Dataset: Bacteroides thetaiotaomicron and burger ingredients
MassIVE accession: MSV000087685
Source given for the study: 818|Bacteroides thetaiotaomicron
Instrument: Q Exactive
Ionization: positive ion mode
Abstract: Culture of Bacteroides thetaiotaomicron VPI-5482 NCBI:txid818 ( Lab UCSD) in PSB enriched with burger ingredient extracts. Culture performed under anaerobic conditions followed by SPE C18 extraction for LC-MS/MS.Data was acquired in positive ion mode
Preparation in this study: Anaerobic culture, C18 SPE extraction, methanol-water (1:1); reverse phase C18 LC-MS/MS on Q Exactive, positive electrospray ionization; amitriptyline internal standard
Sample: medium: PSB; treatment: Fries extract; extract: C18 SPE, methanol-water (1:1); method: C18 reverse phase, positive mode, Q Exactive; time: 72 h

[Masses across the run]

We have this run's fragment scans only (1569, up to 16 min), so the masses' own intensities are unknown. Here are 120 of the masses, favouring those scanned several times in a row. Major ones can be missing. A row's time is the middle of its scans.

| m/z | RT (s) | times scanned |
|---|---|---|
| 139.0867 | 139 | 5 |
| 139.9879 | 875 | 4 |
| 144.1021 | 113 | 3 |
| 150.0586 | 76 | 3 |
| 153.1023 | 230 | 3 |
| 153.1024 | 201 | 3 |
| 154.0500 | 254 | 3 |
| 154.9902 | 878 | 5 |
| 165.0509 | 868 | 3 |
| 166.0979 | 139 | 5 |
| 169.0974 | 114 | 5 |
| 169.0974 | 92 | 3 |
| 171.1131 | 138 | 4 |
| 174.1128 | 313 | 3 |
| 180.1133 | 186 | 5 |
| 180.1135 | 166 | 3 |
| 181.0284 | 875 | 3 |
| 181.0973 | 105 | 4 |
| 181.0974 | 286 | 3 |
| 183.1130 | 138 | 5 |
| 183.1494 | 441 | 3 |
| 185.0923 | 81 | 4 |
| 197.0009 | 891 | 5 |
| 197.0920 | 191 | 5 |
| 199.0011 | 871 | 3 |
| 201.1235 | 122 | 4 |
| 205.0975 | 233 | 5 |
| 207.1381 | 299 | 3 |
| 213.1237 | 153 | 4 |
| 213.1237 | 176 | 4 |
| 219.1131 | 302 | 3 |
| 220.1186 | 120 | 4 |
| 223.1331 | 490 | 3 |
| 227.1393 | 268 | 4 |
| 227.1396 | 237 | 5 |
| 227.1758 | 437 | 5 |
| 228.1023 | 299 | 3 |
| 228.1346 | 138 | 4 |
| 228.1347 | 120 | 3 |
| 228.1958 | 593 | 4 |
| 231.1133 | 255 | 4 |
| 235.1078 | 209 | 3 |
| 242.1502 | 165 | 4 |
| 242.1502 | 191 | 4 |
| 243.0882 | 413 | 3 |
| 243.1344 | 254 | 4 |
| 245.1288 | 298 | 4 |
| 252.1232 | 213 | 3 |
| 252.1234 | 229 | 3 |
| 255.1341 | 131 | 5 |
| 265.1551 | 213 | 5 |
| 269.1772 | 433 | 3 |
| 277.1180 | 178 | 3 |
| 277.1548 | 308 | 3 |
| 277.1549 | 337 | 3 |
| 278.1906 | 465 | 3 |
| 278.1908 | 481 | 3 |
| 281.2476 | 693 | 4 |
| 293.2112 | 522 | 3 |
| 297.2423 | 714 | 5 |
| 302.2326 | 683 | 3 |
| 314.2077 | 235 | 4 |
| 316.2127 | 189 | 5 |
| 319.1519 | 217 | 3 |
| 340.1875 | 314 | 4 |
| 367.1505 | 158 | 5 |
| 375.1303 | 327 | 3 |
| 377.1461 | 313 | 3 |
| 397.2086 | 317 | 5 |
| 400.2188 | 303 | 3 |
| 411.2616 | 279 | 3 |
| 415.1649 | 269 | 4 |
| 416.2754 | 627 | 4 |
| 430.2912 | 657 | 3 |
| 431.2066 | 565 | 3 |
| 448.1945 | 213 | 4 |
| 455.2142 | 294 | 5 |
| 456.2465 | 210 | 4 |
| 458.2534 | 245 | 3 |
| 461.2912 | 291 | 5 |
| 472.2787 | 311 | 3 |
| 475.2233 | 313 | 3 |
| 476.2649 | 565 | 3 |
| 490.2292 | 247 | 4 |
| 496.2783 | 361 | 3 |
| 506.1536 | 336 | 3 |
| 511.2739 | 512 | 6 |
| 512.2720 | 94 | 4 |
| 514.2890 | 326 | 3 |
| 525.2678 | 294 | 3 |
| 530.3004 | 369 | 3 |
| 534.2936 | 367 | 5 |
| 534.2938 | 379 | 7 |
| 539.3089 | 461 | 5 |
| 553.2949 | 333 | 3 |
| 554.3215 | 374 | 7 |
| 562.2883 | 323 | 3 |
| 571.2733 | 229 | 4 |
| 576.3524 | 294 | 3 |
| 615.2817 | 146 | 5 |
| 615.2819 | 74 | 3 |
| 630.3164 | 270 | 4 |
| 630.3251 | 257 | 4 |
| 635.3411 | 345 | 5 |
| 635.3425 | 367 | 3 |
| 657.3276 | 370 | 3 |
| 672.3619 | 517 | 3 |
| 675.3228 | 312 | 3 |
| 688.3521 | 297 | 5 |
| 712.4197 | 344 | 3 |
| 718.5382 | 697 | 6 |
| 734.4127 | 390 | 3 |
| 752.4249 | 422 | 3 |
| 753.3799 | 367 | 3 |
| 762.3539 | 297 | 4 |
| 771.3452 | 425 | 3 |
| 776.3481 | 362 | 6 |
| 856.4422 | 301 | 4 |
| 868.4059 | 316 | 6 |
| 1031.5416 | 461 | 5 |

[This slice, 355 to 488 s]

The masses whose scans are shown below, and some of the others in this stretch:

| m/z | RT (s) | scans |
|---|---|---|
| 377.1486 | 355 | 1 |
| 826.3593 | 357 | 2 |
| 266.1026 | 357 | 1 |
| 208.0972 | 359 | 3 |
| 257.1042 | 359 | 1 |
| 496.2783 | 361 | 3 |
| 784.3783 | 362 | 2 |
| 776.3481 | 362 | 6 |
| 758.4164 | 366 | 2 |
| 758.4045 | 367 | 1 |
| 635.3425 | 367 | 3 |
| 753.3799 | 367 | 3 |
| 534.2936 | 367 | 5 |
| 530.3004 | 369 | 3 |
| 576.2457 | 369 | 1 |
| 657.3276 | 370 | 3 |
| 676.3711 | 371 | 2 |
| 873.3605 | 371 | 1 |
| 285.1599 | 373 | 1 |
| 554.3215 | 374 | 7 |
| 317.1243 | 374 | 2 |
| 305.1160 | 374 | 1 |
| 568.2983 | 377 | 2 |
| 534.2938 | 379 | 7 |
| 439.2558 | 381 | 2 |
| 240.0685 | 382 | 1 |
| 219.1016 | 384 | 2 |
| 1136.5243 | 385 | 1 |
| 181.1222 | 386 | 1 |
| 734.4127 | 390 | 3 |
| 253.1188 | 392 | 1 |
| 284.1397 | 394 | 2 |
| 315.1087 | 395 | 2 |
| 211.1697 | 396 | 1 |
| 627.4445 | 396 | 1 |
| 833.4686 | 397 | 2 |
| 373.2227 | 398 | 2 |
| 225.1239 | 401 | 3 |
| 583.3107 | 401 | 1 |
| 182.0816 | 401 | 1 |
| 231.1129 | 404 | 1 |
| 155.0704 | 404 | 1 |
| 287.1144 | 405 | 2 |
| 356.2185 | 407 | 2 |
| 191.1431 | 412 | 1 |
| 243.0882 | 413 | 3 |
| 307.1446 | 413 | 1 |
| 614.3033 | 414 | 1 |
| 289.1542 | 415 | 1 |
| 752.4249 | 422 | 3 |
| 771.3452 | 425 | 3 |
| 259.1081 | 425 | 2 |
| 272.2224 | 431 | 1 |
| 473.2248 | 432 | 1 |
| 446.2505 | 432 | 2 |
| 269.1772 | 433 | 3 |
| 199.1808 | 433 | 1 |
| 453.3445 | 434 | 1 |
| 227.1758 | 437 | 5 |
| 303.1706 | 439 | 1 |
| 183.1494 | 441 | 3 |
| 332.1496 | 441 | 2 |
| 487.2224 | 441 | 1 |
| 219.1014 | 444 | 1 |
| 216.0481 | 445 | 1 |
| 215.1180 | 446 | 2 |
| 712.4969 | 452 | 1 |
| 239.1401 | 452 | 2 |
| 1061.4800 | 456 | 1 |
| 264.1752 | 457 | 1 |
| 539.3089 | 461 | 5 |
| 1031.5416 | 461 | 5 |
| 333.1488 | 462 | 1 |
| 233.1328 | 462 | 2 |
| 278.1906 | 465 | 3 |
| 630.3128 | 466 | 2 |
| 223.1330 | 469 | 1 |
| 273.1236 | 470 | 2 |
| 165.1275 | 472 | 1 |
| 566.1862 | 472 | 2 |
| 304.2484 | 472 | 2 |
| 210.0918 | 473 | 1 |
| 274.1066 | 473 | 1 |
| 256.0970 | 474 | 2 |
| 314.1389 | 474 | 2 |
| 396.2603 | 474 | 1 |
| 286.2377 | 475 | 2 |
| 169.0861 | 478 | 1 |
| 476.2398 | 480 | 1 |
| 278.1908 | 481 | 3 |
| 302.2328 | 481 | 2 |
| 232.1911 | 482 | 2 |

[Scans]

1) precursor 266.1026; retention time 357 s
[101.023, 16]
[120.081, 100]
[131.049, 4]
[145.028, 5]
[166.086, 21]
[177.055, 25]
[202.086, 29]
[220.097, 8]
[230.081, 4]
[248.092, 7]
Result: [M+H]+ of C13H15NO5, probably N-succinyl-phenylalanine, O=C(O)CCC(=O)NC(Cc1ccccc1)C(=O)O. Class: Carboxylic acids and derivatives.
Fragment ions:
- 101.023 C4H5O3+ from *C(=O)CCC(=O)O
- 120.081 C8H10N+ phenylalanine immonium
- 131.049 C9H7O+
- 145.028 C9H5O2+
- 166.086 C9H12NO2+ from *NC(Cc1ccccc1)C(=O)O
- 177.055 C10H9O3+ (loss of C3H7NO2)
- 202.086 C12H12NO2+ (loss of CH2O2 + H2O)
- 220.097 C12H14NO3+ (loss of CH2O2)
- 248.092 C13H14NO4+ (loss of H2O)
Structure candidates for C13H15NO5 [M+H]+, most likely first:
- N-succinyl-phenylalanine, O=C(O)CCC(=O)NC(Cc1ccccc1)C(=O)O, p=0.74
- not listed, p=0.26

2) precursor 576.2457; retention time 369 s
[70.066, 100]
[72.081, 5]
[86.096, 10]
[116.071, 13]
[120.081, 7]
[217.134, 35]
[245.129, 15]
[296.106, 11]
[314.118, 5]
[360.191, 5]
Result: By mass alone: 120.081 C8H10N+, 116.071 C5H10NO2+, 86.096 C5H12N+, 72.081 C4H10N+, 70.066 C4H8N+. Possible markers: 70.066 (proline immonium).

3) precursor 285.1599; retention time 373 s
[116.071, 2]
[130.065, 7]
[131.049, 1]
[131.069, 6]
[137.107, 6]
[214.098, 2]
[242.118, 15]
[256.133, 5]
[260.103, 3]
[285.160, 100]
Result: By mass alone: 137.107 C8H13N2+, 130.065 C9H8N+. Possible markers: 130.065 (indole methylene).

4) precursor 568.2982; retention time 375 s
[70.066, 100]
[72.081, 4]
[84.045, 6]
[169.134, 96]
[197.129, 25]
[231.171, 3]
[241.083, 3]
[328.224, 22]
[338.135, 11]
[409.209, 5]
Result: Ion C26H42N5O9+, likely [M+H]+ of C26H41N5O9; structure open.
Fragment ions:
- 70.066 C4H8N+
- 84.045 C4H6NO+
- 169.134 C9H17N2O+
- 197.129 C10H17N2O2+
- 328.224 C16H30N3O4+
- 338.135 C15H20N3O6+
- 409.209 C19H29N4O6+
Structure candidates for C26H41N5O9 [M+H]+, most likely first:
- CC(C)CC(NC(=O)C(NC(=O)C1CCCN1C(=O)C(CCC(=O)O)NC(=O)C1CCC(=O)N1)C(C)C)C(=O)O (in silico), p=0.12
- not listed, p=0.88

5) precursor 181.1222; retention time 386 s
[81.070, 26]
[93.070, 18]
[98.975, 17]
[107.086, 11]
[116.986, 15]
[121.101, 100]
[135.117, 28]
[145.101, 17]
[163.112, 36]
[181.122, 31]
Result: Ion C11H17O2+, likely [M+H]+ of C11H16O2; structure open.
Fragment ions:
- 81.070 C6H9+
- 93.070 C7H9+ (loss of C4H8O2)
- 107.086 C8H11+ (loss of C3H6O2)
- 121.101 C9H13+ (loss of C2H4O2)
- 135.117 C10H15+ (loss of CH2O2)
- 145.101 C11H13+ (loss of 2 H2O)
- 163.112 C11H15O+ (loss of H2O)
- 181.122 C11H17O2+ precursor

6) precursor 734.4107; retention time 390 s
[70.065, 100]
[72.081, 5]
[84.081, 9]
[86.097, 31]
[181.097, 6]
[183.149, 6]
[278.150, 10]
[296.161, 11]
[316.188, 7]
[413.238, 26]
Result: Tentative composition C35H56N7O10+.
Fragment ions:
- 70.065 C4H8N+
- 72.081 C4H10N+
- 84.081 C5H10N+
- 86.097 C5H12N+
- 181.097 C9H13N2O2+
- 183.149 C10H19N2O+
- 278.150 C14H20N3O3+

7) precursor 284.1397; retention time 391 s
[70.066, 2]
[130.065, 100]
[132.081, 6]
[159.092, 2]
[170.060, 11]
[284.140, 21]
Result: Level 2: cyclo(L-Trp-L-Pro) | C16H17N3O2 | [M+H]+ | c12ccccc1c(CC1NC(=O)C3CCCN3C1=O)c[nH]2. Belongs to Organic acids and derivatives / Carboxylic acids and derivatives.
Fragment ions:
- 70.066 C4H8N+ pyrrolinium (proline/pyrrolidine immonium)
- 130.065 C9H8N+ indolylmethyl (quinolinium)
- 132.081 C9H10N+ from *Cc1c[nH]c2ccccc12
- 159.092 C10H11N2+ tryptophan immonium
- 170.060 C11H8NO+
- 284.140 C16H18N3O2+ precursor

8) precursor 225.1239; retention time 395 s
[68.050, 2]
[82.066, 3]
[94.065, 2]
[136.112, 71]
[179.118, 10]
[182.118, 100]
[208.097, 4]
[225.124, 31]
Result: Ion C11H17N2O3+, likely [M+H]+ of C11H16N2O3; structure open.
Fragment ions:
- 136.112 C9H14N+ (loss of C2H3NO3)
- 179.118 C10H15N2O+ (loss of CH2O2)
- 182.118 C10H16NO2+ (loss of HNCO)
- 208.097 C11H14NO3+ (loss of NH3)
- 225.124 C11H17N2O3+ precursor

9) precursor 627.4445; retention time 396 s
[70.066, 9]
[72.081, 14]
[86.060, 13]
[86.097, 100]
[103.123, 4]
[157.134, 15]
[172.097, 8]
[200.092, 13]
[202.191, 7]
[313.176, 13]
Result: By mass alone: 172.097 C8H14NO3+, 157.134 C8H17N2O+, 86.097 C5H12N+, 86.060 C4H8NO+, 72.081 C4H10N+, 70.066 C4H8N+. Possible markers: 86.097 (leucine or isoleucine immonium). Candidate ion formulas, none certain: C31H59N6O7+ 0.21.

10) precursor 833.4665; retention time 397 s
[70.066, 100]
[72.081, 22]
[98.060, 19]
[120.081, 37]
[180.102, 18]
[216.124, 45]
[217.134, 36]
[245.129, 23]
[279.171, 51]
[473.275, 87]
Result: By mass alone: 120.081 C8H10N+, 98.060 C5H8NO+, 72.081 C4H10N+, 70.066 C4H8N+. Possible markers: 120.081 (phenylalanine immonium), 70.066 (proline immonium).

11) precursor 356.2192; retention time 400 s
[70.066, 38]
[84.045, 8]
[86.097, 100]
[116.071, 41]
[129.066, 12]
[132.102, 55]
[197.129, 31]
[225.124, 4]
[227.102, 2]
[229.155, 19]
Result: Composition C17H30N3O5+; not identified further.
Fragment ions:
- 70.066 C4H8N+
- 84.045 C4H6NO+
- 86.097 C5H12N+
- 116.071 C5H10NO2+
- 129.066 C5H9N2O2+
- 132.102 C6H14NO2+
- 197.129 C10H17N2O2+
- 225.124 C11H17N2O3+
- 229.155 C11H21N2O3+

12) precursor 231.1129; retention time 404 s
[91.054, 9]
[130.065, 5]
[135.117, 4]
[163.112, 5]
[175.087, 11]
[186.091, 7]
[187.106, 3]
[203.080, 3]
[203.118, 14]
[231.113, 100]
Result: Composition C13H15N2O2+; not identified further.
Fragment ions:
- 91.054 C7H7+
- 130.065 C9H8N+
- 135.117 C10H15+ (loss of C3N2O2)
- 163.112 C11H15O+ (loss of C2N2O)
- 175.087 C10H11N2O+ (loss of C3H4O)
- 186.091 C12H12NO+ (loss of CH3NO)
- 203.118 C12H15N2O+ (loss of CO)
- 231.113 C13H15N2O2+ precursor

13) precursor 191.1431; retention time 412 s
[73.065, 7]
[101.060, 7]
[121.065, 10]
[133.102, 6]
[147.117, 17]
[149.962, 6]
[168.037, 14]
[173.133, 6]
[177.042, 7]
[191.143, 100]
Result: Composition C13H19O+; not identified further.
Fragment ions:
- 73.065 C4H9O+
- 121.065 C8H9O+ (loss of C5H10)
- 133.102 C10H13+ (loss of C3H6O)
- 147.117 C11H15+ (loss of C2H4O)
- 173.133 C13H17+ (loss of H2O)
- 191.143 C13H19O+ precursor
Structure candidates for C13H18O [M+H]+, most likely first:
- 3-propan-2-ylidenespiro[4.5]dec-9-en-8-one, CC(C)=C1CCC2(C=CC(=O)CC2)C1, p=0.06
- 10,10-dimethyltricyclo[7.1.1.02,7]undec-2-en-4-one, CC1(C)C2CC3CCC(=O)C=C3C1C2, p=0.05
- not listed, p=0.89

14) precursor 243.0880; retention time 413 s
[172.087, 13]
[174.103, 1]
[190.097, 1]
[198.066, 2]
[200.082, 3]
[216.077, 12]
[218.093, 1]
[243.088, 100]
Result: lumichrome, C12H10N4O2, [M+H]+, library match (level 2). SMILES Cc1cc2nc3nc(O)nc(O)c3nc2cc1C. (Organoheterocyclic compounds / Pteridines and derivatives).
Fragment ions:
- 172.087 C10H10N3+ (loss of C2HNO2)
- 198.066 C11H8N3O+ (loss of CH3NO)
- 200.082 C11H10N3O+ (loss of HNCO)
- 216.077 C11H10N3O2+ (loss of HCN)
- 243.088 C12H11N4O2+ precursor

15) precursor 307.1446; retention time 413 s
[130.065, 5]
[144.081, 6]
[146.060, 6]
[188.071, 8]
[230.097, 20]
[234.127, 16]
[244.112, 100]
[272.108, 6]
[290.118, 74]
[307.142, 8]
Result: [M+H]+ of C19H18N2O2, probably O=C(O)C1Cc2c([nH]c3ccccc23)C(Cc2ccccc2)N1.
Fragment ions:
- 130.065 C9H8N+ indolylmethyl (quinolinium)
- 144.081 C10H10N+
- 146.060 C9H8NO+
- 188.071 C11H10NO2+
- 230.097 C17H12N+ (loss of C2H7NO2)
- 234.127 C17H16N+ (loss of C2H3NO2)
- 244.112 C18H14N+ (loss of CH5NO2)
- 272.108 C19H14NO+ (loss of H2O + NH3)
- 290.118 C19H16NO2+ (loss of NH3)
- 307.142 C19H19N2O2+ precursor
Structure candidates for C19H18N2O2 [M+H]+, most likely first:
- O=C(O)C1Cc2c([nH]c3ccccc23)C(Cc2ccccc2)N1, p=0.70
- not listed, p=0.30

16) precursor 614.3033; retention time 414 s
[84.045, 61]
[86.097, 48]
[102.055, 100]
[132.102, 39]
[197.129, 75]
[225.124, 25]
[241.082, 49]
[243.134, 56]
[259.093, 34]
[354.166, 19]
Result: Ion C27H44N5O11+, likely [M+H]+ of C27H43N5O11; structure open. Class: Polypeptides.
Fragment ions:
- 84.045 C4H6NO+
- 86.097 C5H12N+
- 102.055 C4H8NO2+
- 132.102 C6H14NO2+
- 197.129 C10H17N2O2+
- 225.124 C11H17N2O3+
- 241.082 C10H13N2O5+
- 243.134 C11H19N2O4+
- 259.093 C10H15N2O6+
- 354.166 C16H24N3O6+
Structure candidates for C27H43N5O11 [M+H]+, most likely first:
- CC(C)CC(NC(=O)C(CCC(=O)O)NC(=O)C(CCC(=O)O)NC(=O)C(CC(C)C)NC(=O)C1CCC(=O)N1)C(=O)O (in silico), p=0.11
- CCC(C)C(NC(=O)C(CCC(=O)O)NC(=O)C(CCC(=O)O)NC(=O)C(NC(=O)C1CCC(=O)N1)C(C)CC)C(=O)O (in silico), p=0.05
- not listed, p=0.84

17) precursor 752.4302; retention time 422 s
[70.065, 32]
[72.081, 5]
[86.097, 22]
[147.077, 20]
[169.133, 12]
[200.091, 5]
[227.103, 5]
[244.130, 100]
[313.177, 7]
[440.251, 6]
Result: By mass alone: 147.077 C5H11N2O3+, 86.097 C5H12N+, 70.065 C4H8N+. Possible markers: 86.097 (leucine or isoleucine immonium), 70.065 (proline immonium).

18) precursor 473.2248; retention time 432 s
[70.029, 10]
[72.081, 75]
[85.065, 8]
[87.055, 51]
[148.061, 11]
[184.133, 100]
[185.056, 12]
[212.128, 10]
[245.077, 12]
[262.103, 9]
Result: By mass alone: 87.055 C3H7N2O+, 85.065 C5H9O+, 72.081 C4H10N+, 70.029 C3H4NO+. Candidate ion formulas, none certain: C20H33N4O9+ 0.16.

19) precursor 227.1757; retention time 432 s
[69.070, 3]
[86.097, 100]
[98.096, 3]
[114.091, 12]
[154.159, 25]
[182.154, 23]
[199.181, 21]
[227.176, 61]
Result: Composition C12H23N2O2+; not identified further. Class: Carboxylic acids and derivatives.
Fragment ions:
- 86.097 C5H12N+
- 114.091 C6H12NO+
- 154.159 C10H20N+ (loss of C2H3NO2)
- 182.154 C11H20NO+ (loss of CH3NO)
- 199.181 C11H23N2O+ (loss of CO)
- 227.176 C12H23N2O2+ precursor

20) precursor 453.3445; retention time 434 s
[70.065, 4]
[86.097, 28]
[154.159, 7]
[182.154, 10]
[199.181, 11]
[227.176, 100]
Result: Composition C24H45N4O4+; not identified further. Class: Carboxylic acids and derivatives.
Fragment ions:
- 70.065 C4H8N+
- 86.097 C5H12N+
- 154.159 C10H20N+
- 182.154 C11H20NO+
- 199.181 C11H23N2O+
- 227.176 C12H23N2O2+

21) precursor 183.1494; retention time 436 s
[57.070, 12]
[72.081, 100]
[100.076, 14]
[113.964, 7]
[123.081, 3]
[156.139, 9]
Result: Composition C10H19N2O+; not identified further.
Fragment ions:
- 57.070 C4H9+
- 72.081 C4H10N+
- 100.076 C5H10NO+ (loss of C5H9N)
- 156.139 C9H18NO+ (loss of HCN)

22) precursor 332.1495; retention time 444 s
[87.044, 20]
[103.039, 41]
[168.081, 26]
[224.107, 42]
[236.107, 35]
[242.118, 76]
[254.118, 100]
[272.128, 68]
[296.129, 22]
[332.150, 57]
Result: Ion C18H22NO5+, likely [M+H]+ of C18H21NO5; structure open.
Fragment ions:
- 87.044 C4H7O2+
- 103.039 C4H7O3+
- 168.081 C12H10N+
- 224.107 C15H14NO+
- 236.107 C16H14NO+
- 242.118 C15H16NO2+ (loss of C3H6O3)
- 254.118 C16H16NO2+ (loss of C2H6O3)
- 272.128 C16H18NO3+ (loss of C2H4O2)
- 296.129 C18H18NO3+ (loss of 2 H2O)
- 332.150 C18H22NO5+ precursor

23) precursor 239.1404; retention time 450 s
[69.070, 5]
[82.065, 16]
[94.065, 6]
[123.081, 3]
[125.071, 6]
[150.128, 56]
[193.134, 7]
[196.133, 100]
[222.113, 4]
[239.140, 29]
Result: By mass alone: 150.128 C10H16N+, 94.065 C6H8N+, 82.065 C5H8N+.

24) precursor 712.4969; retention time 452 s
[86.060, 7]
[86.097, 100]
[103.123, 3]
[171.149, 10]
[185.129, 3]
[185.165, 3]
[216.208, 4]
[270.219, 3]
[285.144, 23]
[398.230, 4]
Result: By mass alone: 171.149 C9H19N2O+, 86.097 C5H12N+, 86.060 C4H8NO+. Possible markers: 86.097 (leucine or isoleucine immonium).

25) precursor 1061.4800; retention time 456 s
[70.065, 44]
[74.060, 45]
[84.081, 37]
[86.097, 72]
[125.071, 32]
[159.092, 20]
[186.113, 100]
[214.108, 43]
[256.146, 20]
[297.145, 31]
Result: By mass alone: 159.092 C10H11N2+, 125.071 C6H9N2O+, 86.097 C5H12N+, 84.081 C5H10N+, 74.060 C3H8NO+, 70.065 C4H8N+. Possible markers: 159.092 (tryptophan immonium), 86.097 (leucine or isoleucine immonium), 84.081 (lysine or pipecolate immonium).

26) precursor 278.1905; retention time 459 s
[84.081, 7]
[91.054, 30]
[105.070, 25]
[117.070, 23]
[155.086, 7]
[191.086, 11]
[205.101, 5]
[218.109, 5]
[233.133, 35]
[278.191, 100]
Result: Putatively Amitriptyline (C20H23N, [M+H]+): CN(C)CCC=C1c2ccccc2CCc2ccccc21. Class: Dibenzocycloheptenes.
Fragment ions:
- 84.081 C5H10N+
- 91.054 C7H7+ benzyl/tropylium
- 105.070 C8H9+
- 117.070 C9H9+
- 155.086 C12H11+
- 191.086 C15H11+ (loss of C5H13N)
- 205.101 C16H13+ from *C=C1c2ccccc2CCc2ccccc21
- 218.109 C17H14+•
- 233.133 C18H17+ (loss of C2H7N)
- 278.191 C20H24N+ precursor

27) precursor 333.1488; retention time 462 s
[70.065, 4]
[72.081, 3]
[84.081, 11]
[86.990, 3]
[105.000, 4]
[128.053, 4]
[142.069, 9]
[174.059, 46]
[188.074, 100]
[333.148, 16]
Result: Ion C14H25N2O5S+, likely [M+H]+ of C14H24N2O5S; structure open. Class: Carboxylic acids and derivatives.
Fragment ions:
- 70.065 C4H8N+
- 84.081 C5H10N+
- 105.000 C3H5O2S+
- 128.053 C6H10NS+
- 142.069 C7H12NS+
- 174.059 C7H12NO2S+
- 188.074 C8H14NO2S+
- 333.148 C14H25N2O5S+ precursor

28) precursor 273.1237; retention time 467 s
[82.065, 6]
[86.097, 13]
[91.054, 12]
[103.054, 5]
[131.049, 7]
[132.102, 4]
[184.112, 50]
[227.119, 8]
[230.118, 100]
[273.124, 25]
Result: Ion C15H17N2O3+, likely [M+H]+ of C15H16N2O3; structure open.
Fragment ions:
- 82.065 C5H8N+
- 86.097 C5H12N+
- 91.054 C7H7+
- 103.054 C8H7+
- 131.049 C9H7O+
- 184.112 C13H14N+ (loss of C2H3NO3)
- 227.119 C14H15N2O+ (loss of CH2O2)
- 230.118 C14H16NO2+ (loss of HNCO)
- 273.124 C15H17N2O3+ precursor

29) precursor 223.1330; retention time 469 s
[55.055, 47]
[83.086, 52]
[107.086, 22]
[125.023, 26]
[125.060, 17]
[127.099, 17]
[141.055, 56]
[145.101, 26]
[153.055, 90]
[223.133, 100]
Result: Composition C13H19O3+; not identified further.
Fragment ions:
- 55.055 C4H7+
- 83.086 C6H11+
- 107.086 C8H11+
- 125.023 C6H5O3+ (loss of C7H14)
- 125.060 C7H9O2+ (loss of C6H10O)
- 141.055 C7H9O3+ (loss of C6H10)
- 145.101 C11H13+ (loss of C2H6O3)
- 153.055 C8H9O3+ (loss of C5H10)
- 223.133 C13H19O3+ precursor

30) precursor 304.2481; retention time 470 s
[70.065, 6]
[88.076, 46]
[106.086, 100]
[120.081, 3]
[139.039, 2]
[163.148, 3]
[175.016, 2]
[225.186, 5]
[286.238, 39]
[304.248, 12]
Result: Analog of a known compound (O=C(CCCCCCCCCO)N(CCO)CCO); mass difference +28.0313, +C2H4. (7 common, 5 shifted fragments) That gives C16H33NO4 ([M+H]+). Suggests C2H4 more (chain two carbons longer, or two methyls). The formula is firmer than the structure.
Fragment ions:
- 70.065 C4H8N+
- 88.076 C4H10NO+
- 106.086 C4H12NO2+
- 163.148 C12H19+
- 286.238 C16H32NO3+ (loss of H2O)
- 304.248 C16H34NO4+ precursor

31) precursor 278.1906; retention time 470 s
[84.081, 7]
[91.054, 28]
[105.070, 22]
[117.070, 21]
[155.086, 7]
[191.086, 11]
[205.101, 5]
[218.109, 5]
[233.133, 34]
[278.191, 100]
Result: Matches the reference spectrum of Amitriptyline. Formula C20H23N, ion [M+H]+, structure CN(C)CCC=C1c2ccccc2CCc2ccccc21.
Fragment ions:
- 84.081 C5H10N+
- 91.054 C7H7+ benzyl/tropylium
- 105.070 C8H9+
- 117.070 C9H9+
- 155.086 C12H11+
- 191.086 C15H11+ (loss of C5H13N)
- 205.101 C16H13+ from *C=C1c2ccccc2CCc2ccccc21
- 218.109 C17H14+•
- 233.133 C18H17+ (loss of C2H7N)
- 278.191 C20H24N+ precursor

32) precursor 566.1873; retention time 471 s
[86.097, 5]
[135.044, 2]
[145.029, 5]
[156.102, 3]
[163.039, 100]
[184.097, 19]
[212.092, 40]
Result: The ion is best explained as C26H32NO13+.
Fragment ions:
- 145.029 C9H5O2+
- 163.039 C9H7O3+
- 184.097 C9H14NO3+
- 212.092 C10H14NO4+

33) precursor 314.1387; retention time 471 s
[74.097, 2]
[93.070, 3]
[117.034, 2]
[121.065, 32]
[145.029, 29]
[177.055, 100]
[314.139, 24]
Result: [M+H]+, C18H19NO4, COc1cc(C=CC(=O)NCCc2ccc(O)cc2)ccc1O, feruloyltyramine [level 2].
Fragment ions:
- 93.070 C7H9+
- 117.034 C8H5O+
- 121.065 C8H9O+ from *CCc1ccc(O)cc1
- 145.029 C9H5O2+
- 177.055 C10H9O3+ feruloyl acylium
- 314.139 C18H20NO4+ precursor

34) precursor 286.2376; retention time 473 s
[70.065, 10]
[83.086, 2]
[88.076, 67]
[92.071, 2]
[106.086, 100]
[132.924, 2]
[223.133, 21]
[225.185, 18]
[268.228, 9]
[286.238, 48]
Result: Elutes with scan 30, and the two masses fit one molecule, C16H33NO4, as [M+H]+ there and [M+H-H2O]+ here. That would make the ion C16H32NO3+.
Fragment ions:
- 70.065 C4H8N+
- 88.076 C4H10NO+
- 106.086 C4H12NO2+
- 225.185 C14H25O2+ (loss of C2H7NO)
- 268.228 C16H30NO2+ (loss of H2O)
- 286.238 C16H32NO3+ precursor

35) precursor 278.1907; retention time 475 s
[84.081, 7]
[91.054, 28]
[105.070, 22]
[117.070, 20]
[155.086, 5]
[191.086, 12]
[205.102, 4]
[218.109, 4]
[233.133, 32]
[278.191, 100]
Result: [M+H]+, C20H23N, CN(C)CCC=C1c2ccccc2CCc2ccccc21, Amitriptyline [level 2]. Compound class: Benzenoids / Dibenzocycloheptenes.
Fragment ions:
- 84.081 C5H10N+
- 91.054 C7H7+ benzyl/tropylium
- 105.070 C8H9+
- 117.070 C9H9+
- 155.086 C12H11+
- 191.086 C15H11+ (loss of C5H13N)
- 205.102 C16H13+ from *C=C1c2ccccc2CCc2ccccc21
- 218.109 C17H14+•
- 233.133 C18H17+ (loss of C2H7N)
- 278.191 C20H24N+ precursor

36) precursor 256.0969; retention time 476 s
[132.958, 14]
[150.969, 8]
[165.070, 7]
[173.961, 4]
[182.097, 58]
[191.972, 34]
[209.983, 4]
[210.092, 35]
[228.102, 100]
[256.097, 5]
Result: Appears at about the same time as scan 28, and together they fit one molecule, C15H16N2O3, as [M+H]+ there and [M+H-NH3]+ here. The ion is then C15H14NO3+.
Fragment ions:
- 165.070 C13H9+ (loss of C2H5NO3)
- 182.097 C13H12N+ (loss of C2H2O3)
- 210.092 C14H12NO+ (loss of CH2O2)
- 228.102 C14H14NO2+ (loss of CO)
- 256.097 C15H14NO3+ precursor
Structure candidates for C15H13NO3 [M+H]+, most likely first:
- O=Cc1ccc2n1C(Cc1ccccc1)C(=O)OC2, p=0.38
- not listed, p=0.62

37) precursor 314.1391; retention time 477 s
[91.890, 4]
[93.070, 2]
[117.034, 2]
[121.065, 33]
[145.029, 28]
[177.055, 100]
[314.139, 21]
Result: [M+H]+ of feruloyltyramine (C18H19NO4); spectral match. COc1cc(C=CC(=O)NCCc2ccc(O)cc2)ccc1O. Belongs to Benzenoids / Phenols.
Fragment ions:
- 93.070 C7H9+
- 117.034 C8H5O+
- 121.065 C8H9O+ from *CCc1ccc(O)cc1
- 145.029 C9H5O2+
- 177.055 C10H9O3+ feruloyl acylium
- 314.139 C18H20NO4+ precursor

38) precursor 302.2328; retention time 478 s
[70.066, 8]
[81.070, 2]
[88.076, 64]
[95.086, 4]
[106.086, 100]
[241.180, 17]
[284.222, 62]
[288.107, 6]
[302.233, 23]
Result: Level 3: related to the [M+H]+ ion of Lauryl diethanolamide, CCCCCCCCCCCC(=O)N(CCO)CCO, with +O -H2 (+13.9793 Da). 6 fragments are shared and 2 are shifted. Formula C16H31NO4, [M+H]+. Suggests CH2 oxidized to a carbonyl. The link is tentative.
Fragment ions:
- 70.066 C4H8N+
- 81.070 C6H9+
- 88.076 C4H10NO+
- 95.086 C7H11+
- 106.086 C4H12NO2+
- 241.180 C14H25O3+ (loss of C2H7NO)
- 284.222 C16H30NO3+ (loss of H2O)
- 302.233 C16H32NO4+ precursor

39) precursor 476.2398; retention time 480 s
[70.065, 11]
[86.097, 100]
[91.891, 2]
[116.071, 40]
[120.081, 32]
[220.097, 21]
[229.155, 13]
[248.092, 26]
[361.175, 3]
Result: Ion C24H34N3O7+, likely [M+H]+ of C24H33N3O7; structure open. Class: Carboxylic acids and derivatives.
Fragment ions:
- 70.065 C4H8N+
- 86.097 C5H12N+
- 116.071 C5H10NO2+
- 120.081 C8H10N+
- 220.097 C12H14NO3+
- 229.155 C11H21N2O3+
- 248.092 C13H14NO4+
Structure candidates for C24H33N3O7 [M+H]+, most likely first:
- CC(C)CC(NC(=O)C(Cc1ccccc1)NC(=O)CCC(=O)O)C(=O)N1CCCC1C(=O)O (in silico), p=0.13
- CCC(C)C(NC(=O)C(Cc1ccccc1)NC(=O)CCC(=O)O)C(=O)N1CCCC1C(=O)O (in silico), p=0.10
- not listed, p=0.77

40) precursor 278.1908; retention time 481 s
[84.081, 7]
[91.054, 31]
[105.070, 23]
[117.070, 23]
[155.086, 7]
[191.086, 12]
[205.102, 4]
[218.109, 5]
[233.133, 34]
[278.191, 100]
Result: [M+H]+ of Amitriptyline (C20H23N); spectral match. CN(C)CCC=C1c2ccccc2CCc2ccccc21.
Fragment ions:
- 84.081 C5H10N+
- 91.054 C7H7+ benzyl/tropylium
- 105.070 C8H9+
- 117.070 C9H9+
- 155.086 C12H11+
- 191.086 C15H11+ (loss of C5H13N)
- 205.102 C16H13+ from *C=C1c2ccccc2CCc2ccccc21
- 218.109 C17H14+•
- 233.133 C18H17+ (loss of C2H7N)
- 278.191 C20H24N+ precursor

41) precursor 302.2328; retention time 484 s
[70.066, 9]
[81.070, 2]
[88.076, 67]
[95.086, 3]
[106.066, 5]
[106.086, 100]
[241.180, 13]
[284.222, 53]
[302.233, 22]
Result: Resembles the [M+H]+ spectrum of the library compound (O=C(CCCCCCCCCO)N(CCO)CCO, m/z 276.2169); the precursor differs by +C2H2. 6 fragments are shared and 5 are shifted. So [M+H]+ of C16H31NO4. Reads as C2H2 more (two carbons and a double bond). The scaffold is a hypothesis.
Fragment ions:
- 70.066 C4H8N+
- 81.070 C6H9+
- 88.076 C4H10NO+
- 95.086 C7H11+
- 106.086 C4H12NO2+
- 241.180 C14H25O3+ (loss of C2H7NO)
- 284.222 C16H30NO3+ (loss of H2O)
- 302.233 C16H32NO4+ precursor

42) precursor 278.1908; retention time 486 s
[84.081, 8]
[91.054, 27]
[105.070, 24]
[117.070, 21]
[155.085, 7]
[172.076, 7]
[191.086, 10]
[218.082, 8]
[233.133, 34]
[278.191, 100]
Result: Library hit: Amitriptyline; C20H23N; [M+H]+; CN(C)CCC=C1c2ccccc2CCc2ccccc21. (Benzenoids > Dibenzocycloheptenes).
Fragment ions:
- 84.081 C5H10N+
- 91.054 C7H7+ benzyl/tropylium
- 105.070 C8H9+
- 117.070 C9H9+
- 155.085 C12H11+
- 191.086 C15H11+ (loss of C5H13N)
- 233.133 C18H17+ (loss of C2H7N)
- 278.191 C20H24N+ precursor

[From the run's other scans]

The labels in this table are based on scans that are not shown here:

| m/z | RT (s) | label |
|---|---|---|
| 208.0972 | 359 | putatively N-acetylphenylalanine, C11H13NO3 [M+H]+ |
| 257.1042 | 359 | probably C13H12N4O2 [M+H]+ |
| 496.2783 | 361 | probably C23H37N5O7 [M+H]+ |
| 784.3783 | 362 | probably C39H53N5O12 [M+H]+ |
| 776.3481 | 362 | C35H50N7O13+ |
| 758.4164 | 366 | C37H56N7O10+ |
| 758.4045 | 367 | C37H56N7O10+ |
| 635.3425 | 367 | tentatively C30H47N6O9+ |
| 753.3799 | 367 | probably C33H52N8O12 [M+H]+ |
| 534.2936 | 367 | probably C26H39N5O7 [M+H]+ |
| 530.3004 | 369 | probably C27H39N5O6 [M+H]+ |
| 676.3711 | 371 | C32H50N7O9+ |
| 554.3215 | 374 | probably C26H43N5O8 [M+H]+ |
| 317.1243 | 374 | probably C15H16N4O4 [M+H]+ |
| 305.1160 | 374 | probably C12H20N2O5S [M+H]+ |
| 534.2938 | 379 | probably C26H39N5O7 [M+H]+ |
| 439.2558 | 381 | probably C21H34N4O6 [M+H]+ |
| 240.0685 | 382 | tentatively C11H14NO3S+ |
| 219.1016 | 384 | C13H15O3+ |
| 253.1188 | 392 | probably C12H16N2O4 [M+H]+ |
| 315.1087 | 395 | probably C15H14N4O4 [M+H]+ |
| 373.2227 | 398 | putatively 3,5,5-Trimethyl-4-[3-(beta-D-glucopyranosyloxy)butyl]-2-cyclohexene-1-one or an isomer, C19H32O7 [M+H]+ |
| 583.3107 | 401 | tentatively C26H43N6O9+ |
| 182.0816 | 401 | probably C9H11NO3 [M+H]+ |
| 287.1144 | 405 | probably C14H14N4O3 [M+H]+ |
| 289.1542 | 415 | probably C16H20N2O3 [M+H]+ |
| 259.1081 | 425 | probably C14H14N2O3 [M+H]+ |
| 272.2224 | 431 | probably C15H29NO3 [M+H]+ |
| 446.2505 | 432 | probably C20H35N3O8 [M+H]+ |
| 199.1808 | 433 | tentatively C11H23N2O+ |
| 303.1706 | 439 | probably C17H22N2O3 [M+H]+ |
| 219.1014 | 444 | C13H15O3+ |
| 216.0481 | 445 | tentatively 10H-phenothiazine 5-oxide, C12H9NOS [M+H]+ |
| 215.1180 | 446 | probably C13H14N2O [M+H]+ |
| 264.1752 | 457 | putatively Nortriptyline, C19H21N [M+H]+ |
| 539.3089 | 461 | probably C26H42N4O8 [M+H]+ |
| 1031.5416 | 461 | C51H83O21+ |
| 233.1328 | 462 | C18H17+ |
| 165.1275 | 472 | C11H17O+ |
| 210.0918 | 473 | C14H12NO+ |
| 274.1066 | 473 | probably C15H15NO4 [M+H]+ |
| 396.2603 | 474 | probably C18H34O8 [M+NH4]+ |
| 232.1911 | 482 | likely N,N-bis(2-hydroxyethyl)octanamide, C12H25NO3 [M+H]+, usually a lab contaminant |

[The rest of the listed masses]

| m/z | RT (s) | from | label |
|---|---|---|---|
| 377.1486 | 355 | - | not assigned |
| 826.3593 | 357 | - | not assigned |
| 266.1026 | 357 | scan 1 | likely N-succinyl-phenylalanine, C13H15NO5 [M+H]+ |
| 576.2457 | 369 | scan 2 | not assigned |
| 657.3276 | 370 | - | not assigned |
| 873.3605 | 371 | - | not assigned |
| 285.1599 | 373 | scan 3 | not assigned |
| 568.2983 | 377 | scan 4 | probably C26H41N5O9 [M+H]+ |
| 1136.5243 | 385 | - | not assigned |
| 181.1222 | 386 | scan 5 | probably C11H16O2 [M+H]+ |
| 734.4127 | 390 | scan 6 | tentatively C35H56N7O10+ |
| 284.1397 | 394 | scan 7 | putatively cyclo(L-Trp-L-Pro), C16H17N3O2 [M+H]+ |
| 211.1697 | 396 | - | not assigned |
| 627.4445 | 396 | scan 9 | not assigned |
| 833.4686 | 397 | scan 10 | not assigned |
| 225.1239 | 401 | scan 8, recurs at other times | probably C11H16N2O3 [M+H]+ (perhaps background, or a peak's tail) |
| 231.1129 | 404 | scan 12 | C13H15N2O2+ |
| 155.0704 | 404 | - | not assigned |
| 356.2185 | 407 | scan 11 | C17H30N3O5+ |
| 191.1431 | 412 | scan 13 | C13H19O+ |
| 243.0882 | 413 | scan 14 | putatively lumichrome, C12H10N4O2 [M+H]+ |
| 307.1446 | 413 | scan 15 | likely O=C(O)C1Cc2c([nH]c3ccccc23)C(Cc2ccccc2)N1, C19H18N2O2 [M+H]+ |
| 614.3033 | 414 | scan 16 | probably C27H43N5O11 [M+H]+ |
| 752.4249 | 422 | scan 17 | not assigned |
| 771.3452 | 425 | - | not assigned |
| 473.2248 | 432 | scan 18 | not assigned |
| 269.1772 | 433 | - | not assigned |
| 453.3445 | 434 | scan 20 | C24H45N4O4+ |
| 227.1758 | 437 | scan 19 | C12H23N2O2+ |
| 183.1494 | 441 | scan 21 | C10H19N2O+ |
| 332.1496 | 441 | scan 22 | probably C18H21NO5 [M+H]+ |
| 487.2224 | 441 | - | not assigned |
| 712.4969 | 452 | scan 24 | not assigned |
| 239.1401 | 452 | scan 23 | not assigned |
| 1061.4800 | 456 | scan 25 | not assigned |
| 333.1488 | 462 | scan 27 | probably C14H24N2O5S [M+H]+ |
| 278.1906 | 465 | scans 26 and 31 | putatively Amitriptyline, C20H23N [M+H]+ |
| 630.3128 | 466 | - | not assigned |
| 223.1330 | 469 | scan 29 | C13H19O3+ |
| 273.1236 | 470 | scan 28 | probably C15H16N2O3 [M+H]+ |
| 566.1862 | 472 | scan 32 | C26H32NO13+ |
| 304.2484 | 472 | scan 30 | probably C16H33NO4 [M+H]+ |
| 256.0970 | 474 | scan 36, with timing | probably [M+H-NH3]+ of the molecule that gives 273.1236 (C15H16N2O3) |
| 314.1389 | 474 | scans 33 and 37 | putatively feruloyltyramine, C18H19NO4 [M+H]+ |
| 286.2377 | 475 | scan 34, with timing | probably [M+H-H2O]+ of the molecule that gives 304.2484 (C16H33NO4) |
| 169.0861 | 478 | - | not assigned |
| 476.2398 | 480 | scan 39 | probably C24H33N3O7 [M+H]+ |
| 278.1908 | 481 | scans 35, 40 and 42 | putatively Amitriptyline, C20H23N [M+H]+ |
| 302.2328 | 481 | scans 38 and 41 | probably C16H31NO4 [M+H]+ |

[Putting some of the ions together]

- At 470 s, 2 masses probably come from one molecule, C15H16N2O3: 273.1236 [M+H]+ and 256.0970 [M+H-NH3]+.
- At 472 s, 2 masses probably come from one molecule, C16H33NO4: 304.2484 [M+H]+ and 286.2377 [M+H-H2O]+.